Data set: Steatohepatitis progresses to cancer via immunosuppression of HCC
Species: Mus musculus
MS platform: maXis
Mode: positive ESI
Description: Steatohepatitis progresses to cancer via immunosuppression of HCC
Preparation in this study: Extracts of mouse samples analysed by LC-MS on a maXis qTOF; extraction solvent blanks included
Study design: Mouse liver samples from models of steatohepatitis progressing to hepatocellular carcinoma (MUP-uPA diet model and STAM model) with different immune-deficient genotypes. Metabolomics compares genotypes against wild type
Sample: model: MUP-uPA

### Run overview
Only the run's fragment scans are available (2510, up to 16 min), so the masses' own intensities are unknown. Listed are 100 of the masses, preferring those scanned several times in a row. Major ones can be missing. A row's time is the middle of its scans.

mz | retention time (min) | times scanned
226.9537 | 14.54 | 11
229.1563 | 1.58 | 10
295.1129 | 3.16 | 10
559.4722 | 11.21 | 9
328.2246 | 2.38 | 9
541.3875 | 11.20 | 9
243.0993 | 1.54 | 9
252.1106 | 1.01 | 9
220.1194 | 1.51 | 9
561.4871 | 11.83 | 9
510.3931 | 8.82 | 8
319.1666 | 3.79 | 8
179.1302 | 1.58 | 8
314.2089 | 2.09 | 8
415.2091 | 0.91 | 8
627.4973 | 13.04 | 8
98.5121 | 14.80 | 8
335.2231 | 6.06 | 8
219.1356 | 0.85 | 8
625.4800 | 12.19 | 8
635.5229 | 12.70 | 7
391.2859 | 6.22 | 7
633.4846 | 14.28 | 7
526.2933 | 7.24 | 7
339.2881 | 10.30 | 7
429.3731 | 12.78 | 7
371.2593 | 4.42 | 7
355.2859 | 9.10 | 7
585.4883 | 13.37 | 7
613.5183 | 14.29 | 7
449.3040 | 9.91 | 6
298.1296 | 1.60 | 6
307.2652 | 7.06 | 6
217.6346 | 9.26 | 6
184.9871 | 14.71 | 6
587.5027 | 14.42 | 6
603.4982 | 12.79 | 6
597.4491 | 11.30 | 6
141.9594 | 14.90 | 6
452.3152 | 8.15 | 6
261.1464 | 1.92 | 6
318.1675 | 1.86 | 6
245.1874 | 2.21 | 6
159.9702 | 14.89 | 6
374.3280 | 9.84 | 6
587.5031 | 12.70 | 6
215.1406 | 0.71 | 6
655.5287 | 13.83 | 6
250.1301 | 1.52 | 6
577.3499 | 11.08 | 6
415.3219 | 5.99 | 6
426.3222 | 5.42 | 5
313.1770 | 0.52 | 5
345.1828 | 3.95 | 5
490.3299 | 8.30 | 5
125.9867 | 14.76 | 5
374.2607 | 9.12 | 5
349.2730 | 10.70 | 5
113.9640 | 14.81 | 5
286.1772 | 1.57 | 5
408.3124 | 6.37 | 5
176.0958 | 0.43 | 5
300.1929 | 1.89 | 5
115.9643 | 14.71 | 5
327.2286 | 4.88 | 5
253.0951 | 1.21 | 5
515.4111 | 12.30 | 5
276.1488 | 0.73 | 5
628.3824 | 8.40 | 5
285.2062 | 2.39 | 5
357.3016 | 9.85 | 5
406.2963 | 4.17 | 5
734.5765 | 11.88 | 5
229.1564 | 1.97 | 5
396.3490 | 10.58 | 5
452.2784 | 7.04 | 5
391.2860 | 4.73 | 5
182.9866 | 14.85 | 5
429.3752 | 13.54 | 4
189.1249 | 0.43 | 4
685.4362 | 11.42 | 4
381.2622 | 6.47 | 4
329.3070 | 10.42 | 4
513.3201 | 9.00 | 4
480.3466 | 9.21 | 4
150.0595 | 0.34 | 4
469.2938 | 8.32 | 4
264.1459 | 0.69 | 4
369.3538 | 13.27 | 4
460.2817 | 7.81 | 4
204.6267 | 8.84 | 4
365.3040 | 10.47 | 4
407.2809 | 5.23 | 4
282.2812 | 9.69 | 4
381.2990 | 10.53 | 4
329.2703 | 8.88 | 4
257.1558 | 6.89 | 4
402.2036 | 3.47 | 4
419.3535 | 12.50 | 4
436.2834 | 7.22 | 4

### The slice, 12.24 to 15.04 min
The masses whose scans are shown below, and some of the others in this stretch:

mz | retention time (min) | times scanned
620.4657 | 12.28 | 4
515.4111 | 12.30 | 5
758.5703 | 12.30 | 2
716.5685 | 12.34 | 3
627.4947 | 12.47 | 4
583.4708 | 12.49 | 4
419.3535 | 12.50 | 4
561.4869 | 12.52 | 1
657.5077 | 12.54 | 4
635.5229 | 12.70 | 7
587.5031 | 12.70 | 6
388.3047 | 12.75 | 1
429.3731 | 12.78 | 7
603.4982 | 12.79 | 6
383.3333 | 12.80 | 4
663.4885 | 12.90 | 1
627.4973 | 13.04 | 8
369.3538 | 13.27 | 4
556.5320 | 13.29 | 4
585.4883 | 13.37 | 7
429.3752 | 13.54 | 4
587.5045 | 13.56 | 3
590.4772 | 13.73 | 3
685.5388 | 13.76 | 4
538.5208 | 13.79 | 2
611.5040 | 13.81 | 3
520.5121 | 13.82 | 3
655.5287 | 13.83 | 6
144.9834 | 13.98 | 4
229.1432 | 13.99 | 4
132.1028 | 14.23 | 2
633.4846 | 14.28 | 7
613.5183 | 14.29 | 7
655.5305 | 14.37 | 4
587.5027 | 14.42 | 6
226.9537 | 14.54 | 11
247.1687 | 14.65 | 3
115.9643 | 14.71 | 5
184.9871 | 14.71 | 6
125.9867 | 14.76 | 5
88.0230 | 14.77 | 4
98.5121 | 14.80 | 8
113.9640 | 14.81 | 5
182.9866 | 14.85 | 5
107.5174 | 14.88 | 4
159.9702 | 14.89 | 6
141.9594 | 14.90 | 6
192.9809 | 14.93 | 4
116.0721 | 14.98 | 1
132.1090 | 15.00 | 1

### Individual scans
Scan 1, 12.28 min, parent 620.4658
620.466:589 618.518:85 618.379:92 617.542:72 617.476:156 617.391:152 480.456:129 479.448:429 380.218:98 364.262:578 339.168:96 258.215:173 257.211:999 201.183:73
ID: C33H67NO7P+; most likely C33H66NO7P as [M+H]+. No structure assigned. Likely class: Glycerophospholipids.
Peak assignments: 257.211 C15H29O3+; 364.262 C18H39NO4P+; 380.218 C17H35NO6P+; 479.448 C31H59O3+; 620.466 C33H67NO7P+ (precursor)

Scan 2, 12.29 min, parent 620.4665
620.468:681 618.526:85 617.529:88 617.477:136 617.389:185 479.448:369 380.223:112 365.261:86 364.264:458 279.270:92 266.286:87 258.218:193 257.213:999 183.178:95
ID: C33H67NO7P+; most likely C33H66NO7P as [M+H]+. No structure assigned.
Peak assignments: 257.213 C15H29O3+; 266.286 C18H36N+; 279.270 C19H35O+; 364.264 C18H39NO4P+; 380.223 C17H35NO6P+; 479.448 C31H59O3+; 620.468 C33H67NO7P+ (precursor)

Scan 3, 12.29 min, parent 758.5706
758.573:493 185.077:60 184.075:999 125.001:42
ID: [M+H]+ of PC 34:2, C42H80NO8P (rule-based lipid annotation).
Peak assignments: 125.001 C2H6O4P+; 758.573 C42H81NO8P+ (precursor)

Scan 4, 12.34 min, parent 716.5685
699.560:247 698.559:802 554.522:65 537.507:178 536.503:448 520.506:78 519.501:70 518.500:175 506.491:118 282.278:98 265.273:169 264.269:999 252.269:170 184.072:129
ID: Tentative: HexCer 34:1;O3 (C40H77NO9, [M+H]+). Class: hexosylceramide.
Peak assignments: 252.269 C17H34N+; 264.269 C18H34N+; 282.278 C18H36NO+; 506.491 C33H64NO2+; 518.500 C34H64NO2+; 536.503 C34H66NO3+

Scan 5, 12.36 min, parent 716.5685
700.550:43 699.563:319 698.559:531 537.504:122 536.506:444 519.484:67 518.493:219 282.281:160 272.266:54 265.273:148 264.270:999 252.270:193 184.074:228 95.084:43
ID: C40H78NO9+; most likely C40H77NO9 as [M+H]+. No structure assigned. Likely class: Sphingolipids.
Peak assignments: 252.270 C17H34N+; 264.270 C18H34N+; 282.281 C18H36NO+; 518.493 C34H64NO2+; 519.484 C34H63O3+; 536.506 C34H66NO3+; 537.504 C38H65O+; 698.559 C40H76NO8+ (H2O lost)

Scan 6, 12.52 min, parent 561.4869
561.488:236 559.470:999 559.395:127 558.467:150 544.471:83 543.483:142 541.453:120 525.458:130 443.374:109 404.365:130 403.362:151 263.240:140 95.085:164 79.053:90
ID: The ion is C36H65O4+. This scan alone may not settle the call.

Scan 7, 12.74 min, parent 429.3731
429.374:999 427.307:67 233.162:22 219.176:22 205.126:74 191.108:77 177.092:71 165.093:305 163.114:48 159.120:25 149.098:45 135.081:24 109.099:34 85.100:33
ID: The ion is C29H49O2+. Likely class: Prenol lipids.
Peak assignments: 85.100 C6H13+; 135.081 C9H11O+; 163.114 C11H15O+; 165.093 C10H13O2+; 177.092 C11H13O2+; 191.108 C12H15O2+; 219.176 C15H23O+; 429.374 C29H49O2+ (precursor)
Candidates for C29H48O2 [M+H]+, with the chance of each: Cc1c(C)c2c(c(C)c1O)CCC(C)(C=CCC(C)CCCC(C)CCCC(C)C)O2: 26%; none of these: 74%

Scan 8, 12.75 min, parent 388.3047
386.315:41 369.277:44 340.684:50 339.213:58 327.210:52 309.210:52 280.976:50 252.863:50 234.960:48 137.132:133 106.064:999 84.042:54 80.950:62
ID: Formula candidates: C21H42NO5+ 0.17; C28H38N+ 0.13. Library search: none.

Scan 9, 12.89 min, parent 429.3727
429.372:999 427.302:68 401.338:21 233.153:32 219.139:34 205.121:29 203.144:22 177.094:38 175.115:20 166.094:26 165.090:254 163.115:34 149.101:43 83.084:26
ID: The ion is C29H49O2+.
Peak assignments: 83.084 C6H11+; 165.090 C10H13O2+; 203.144 C14H19O+; 205.121 C13H17O2+; 219.139 C14H19O2+; 233.153 C15H21O2+; 429.372 C29H49O2+ (precursor)

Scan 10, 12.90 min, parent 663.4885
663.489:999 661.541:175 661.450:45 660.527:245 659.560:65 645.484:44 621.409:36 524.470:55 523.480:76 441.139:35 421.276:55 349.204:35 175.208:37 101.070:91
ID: The ion is C36H68N2NaO7+. Another ion of the same compound would help confirm this.

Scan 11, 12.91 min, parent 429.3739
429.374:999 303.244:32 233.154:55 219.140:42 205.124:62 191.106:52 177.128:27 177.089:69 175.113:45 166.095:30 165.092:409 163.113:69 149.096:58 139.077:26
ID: The ion is C29H49O2+.
Peak assignments: 139.077 C8H11O2+; 149.096 C10H13O+; 163.113 C11H15O+; 165.092 C10H13O2+; 175.113 C12H15O+; 177.128 C12H17O+; 191.106 C12H15O2+; 205.124 C13H17O2+; 219.140 C14H19O2+; 233.154 C15H21O2+; 429.374 C29H49O2+ (precursor)
Candidates for C29H48O2 [M+H]+, with the chance of each: Cc1c(C)c2c(c(C)c1O)CCC(C)(C=CCC(C)CCCC(C)CCCC(C)C)O2: 26%; none of these: 74%

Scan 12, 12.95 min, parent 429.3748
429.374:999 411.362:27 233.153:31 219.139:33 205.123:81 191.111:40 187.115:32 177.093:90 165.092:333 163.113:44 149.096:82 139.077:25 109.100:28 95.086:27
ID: The ion is C29H49O2+.
Peak assignments: 95.086 C7H11+; 109.100 C8H13+; 139.077 C8H11O2+; 149.096 C10H13O+; 163.113 C11H15O+; 165.092 C10H13O2+; 177.093 C11H13O2+; 205.123 C13H17O2+; 219.139 C14H19O2+; 233.153 C15H21O2+; 411.362 C29H47O+ (H2O lost); 429.374 C29H49O2+ (precursor)

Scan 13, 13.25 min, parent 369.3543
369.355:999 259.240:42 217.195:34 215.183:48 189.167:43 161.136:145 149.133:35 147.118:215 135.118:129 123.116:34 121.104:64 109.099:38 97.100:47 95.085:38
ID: The ion is C27H45+.
Peak assignments: 95.085 C7H11+; 97.100 C7H13+; 123.116 C9H15+; 135.118 C10H15+; 147.118 C11H15+; 149.133 C11H17+; 217.195 C16H25+; 369.355 C27H45+ (precursor)
Candidates for C27H46O [M+H-H2O]+, with the chance of each: CC(C)CCCC(C)C1CCC2C3C(O)CC4=CCCCC4(C)C3CCC12C: 6%; CC(C)CCCC(C)C1CCC2C3CC(O)C4=CCCCC4(C)C3CCC12C: 4%; none of these: 90%

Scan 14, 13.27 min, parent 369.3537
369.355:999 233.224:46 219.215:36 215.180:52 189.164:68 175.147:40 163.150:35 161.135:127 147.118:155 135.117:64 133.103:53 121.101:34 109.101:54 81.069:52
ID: The ion is C27H45+.
Peak assignments: 81.069 C6H9+; 109.101 C8H13+; 121.101 C9H13+; 133.103 C10H13+; 135.117 C10H15+; 147.118 C11H15+; 163.150 C12H19+; 189.164 C14H21+; 215.180 C16H23+; 369.355 C27H45+ (precursor)

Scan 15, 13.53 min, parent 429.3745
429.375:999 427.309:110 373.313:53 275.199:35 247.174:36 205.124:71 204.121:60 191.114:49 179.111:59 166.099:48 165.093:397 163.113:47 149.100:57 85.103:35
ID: The ion is C29H49O2+.
Peak assignments: 163.113 C11H15O+; 165.093 C10H13O2+; 205.124 C13H17O2+; 275.199 C18H27O2+; 373.313 C25H41O2+ (C4H8 lost); 429.375 C29H49O2+ (precursor)

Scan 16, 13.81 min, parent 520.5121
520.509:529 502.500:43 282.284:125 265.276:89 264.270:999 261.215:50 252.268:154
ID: The ion is C34H66NO2+. Likely class: Sphingolipids.
Peak assignments: 252.268 C17H34N+; 264.270 C18H34N+; 502.500 C34H64NO+ (H2O lost)

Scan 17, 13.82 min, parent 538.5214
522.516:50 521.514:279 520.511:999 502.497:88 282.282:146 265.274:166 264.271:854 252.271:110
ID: Lipid: Cer 18:1;O2/16:0 (C34H67NO3, [M+H]+).
Peak assignments: 252.271 C17H34N+; 264.271 C18H34N+; 282.282 C18H36NO+; 502.497 C34H64NO+ (2 H2O lost); 520.511 C34H66NO2+ (H2O lost)

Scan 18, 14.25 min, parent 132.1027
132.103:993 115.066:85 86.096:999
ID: C6H14NO2+; most likely C6H13NO2 as [M+H]+. No structure assigned.
Peak assignments: 86.096 C5H12N+ (CH2O2 lost); 132.103 C6H14NO2+ (precursor)

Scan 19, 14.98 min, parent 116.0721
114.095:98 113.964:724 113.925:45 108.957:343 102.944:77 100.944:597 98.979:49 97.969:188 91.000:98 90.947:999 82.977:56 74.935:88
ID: Ion formula probably C5H10NO2+. This scan alone may not settle the call. Much of the strong signal is not assigned to this ion.

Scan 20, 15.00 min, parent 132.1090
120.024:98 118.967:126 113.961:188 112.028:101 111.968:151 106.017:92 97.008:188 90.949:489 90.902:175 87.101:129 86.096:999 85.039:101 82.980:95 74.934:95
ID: No formula scored well. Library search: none.

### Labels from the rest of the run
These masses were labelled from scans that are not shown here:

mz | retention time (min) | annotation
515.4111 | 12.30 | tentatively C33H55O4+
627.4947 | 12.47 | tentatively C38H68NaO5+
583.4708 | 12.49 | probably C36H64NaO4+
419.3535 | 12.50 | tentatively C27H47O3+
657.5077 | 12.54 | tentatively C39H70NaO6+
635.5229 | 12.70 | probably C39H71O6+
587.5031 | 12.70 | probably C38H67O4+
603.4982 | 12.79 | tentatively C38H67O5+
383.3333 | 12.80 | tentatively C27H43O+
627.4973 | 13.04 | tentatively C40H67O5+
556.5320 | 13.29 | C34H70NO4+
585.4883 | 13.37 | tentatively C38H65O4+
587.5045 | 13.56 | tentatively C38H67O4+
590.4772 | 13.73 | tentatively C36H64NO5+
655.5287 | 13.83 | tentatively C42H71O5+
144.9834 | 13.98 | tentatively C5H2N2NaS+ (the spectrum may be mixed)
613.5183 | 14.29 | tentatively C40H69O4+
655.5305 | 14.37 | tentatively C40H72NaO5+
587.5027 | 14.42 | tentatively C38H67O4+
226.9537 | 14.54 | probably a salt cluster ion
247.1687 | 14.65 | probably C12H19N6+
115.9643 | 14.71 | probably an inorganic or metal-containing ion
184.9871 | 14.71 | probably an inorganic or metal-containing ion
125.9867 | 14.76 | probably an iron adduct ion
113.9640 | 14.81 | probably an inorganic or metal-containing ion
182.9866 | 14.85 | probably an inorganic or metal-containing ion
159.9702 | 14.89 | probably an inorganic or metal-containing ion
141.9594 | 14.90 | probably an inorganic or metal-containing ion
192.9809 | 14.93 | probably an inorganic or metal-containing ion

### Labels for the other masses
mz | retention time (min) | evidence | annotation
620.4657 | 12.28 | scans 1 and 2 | probably C33H66NO7P [M+H]+
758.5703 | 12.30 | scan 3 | PC 34:2, C42H80NO8P [M+H]+
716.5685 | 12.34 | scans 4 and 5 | tentatively HexCer 34:1;O3 or an isomer, C40H77NO9 [M+H]+
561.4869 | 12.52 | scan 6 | probably C36H65O4+
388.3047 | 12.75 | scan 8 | no label
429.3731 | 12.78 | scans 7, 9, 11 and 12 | C29H49O2+
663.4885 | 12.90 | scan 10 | probably C36H68N2NaO7+
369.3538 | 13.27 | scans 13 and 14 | C27H45+
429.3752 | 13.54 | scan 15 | C29H49O2+
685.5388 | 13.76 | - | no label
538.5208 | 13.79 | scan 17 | Cer 18:1;O2/16:0, C34H67NO3 [M+H]+
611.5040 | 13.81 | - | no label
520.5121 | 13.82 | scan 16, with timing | probably [M+H-H2O]+ of the molecule that gives 538.5208 (Cer 18:1;O2/16:0)
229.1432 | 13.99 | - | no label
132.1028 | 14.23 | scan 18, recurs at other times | probably C6H13NO2 [M+H]+ (perhaps background, or a peak's tail)
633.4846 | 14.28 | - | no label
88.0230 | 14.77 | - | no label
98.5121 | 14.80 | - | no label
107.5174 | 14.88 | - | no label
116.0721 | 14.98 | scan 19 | tentatively C5H10NO2+ (the spectrum may be mixed)
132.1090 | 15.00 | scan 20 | no label

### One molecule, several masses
- At 13.79 min, 2 masses probably come from one molecule, Cer 18:1;O2/16:0 (C34H67NO3): 538.5208 [M+H]+ and 520.5121 [M+H-H2O]+.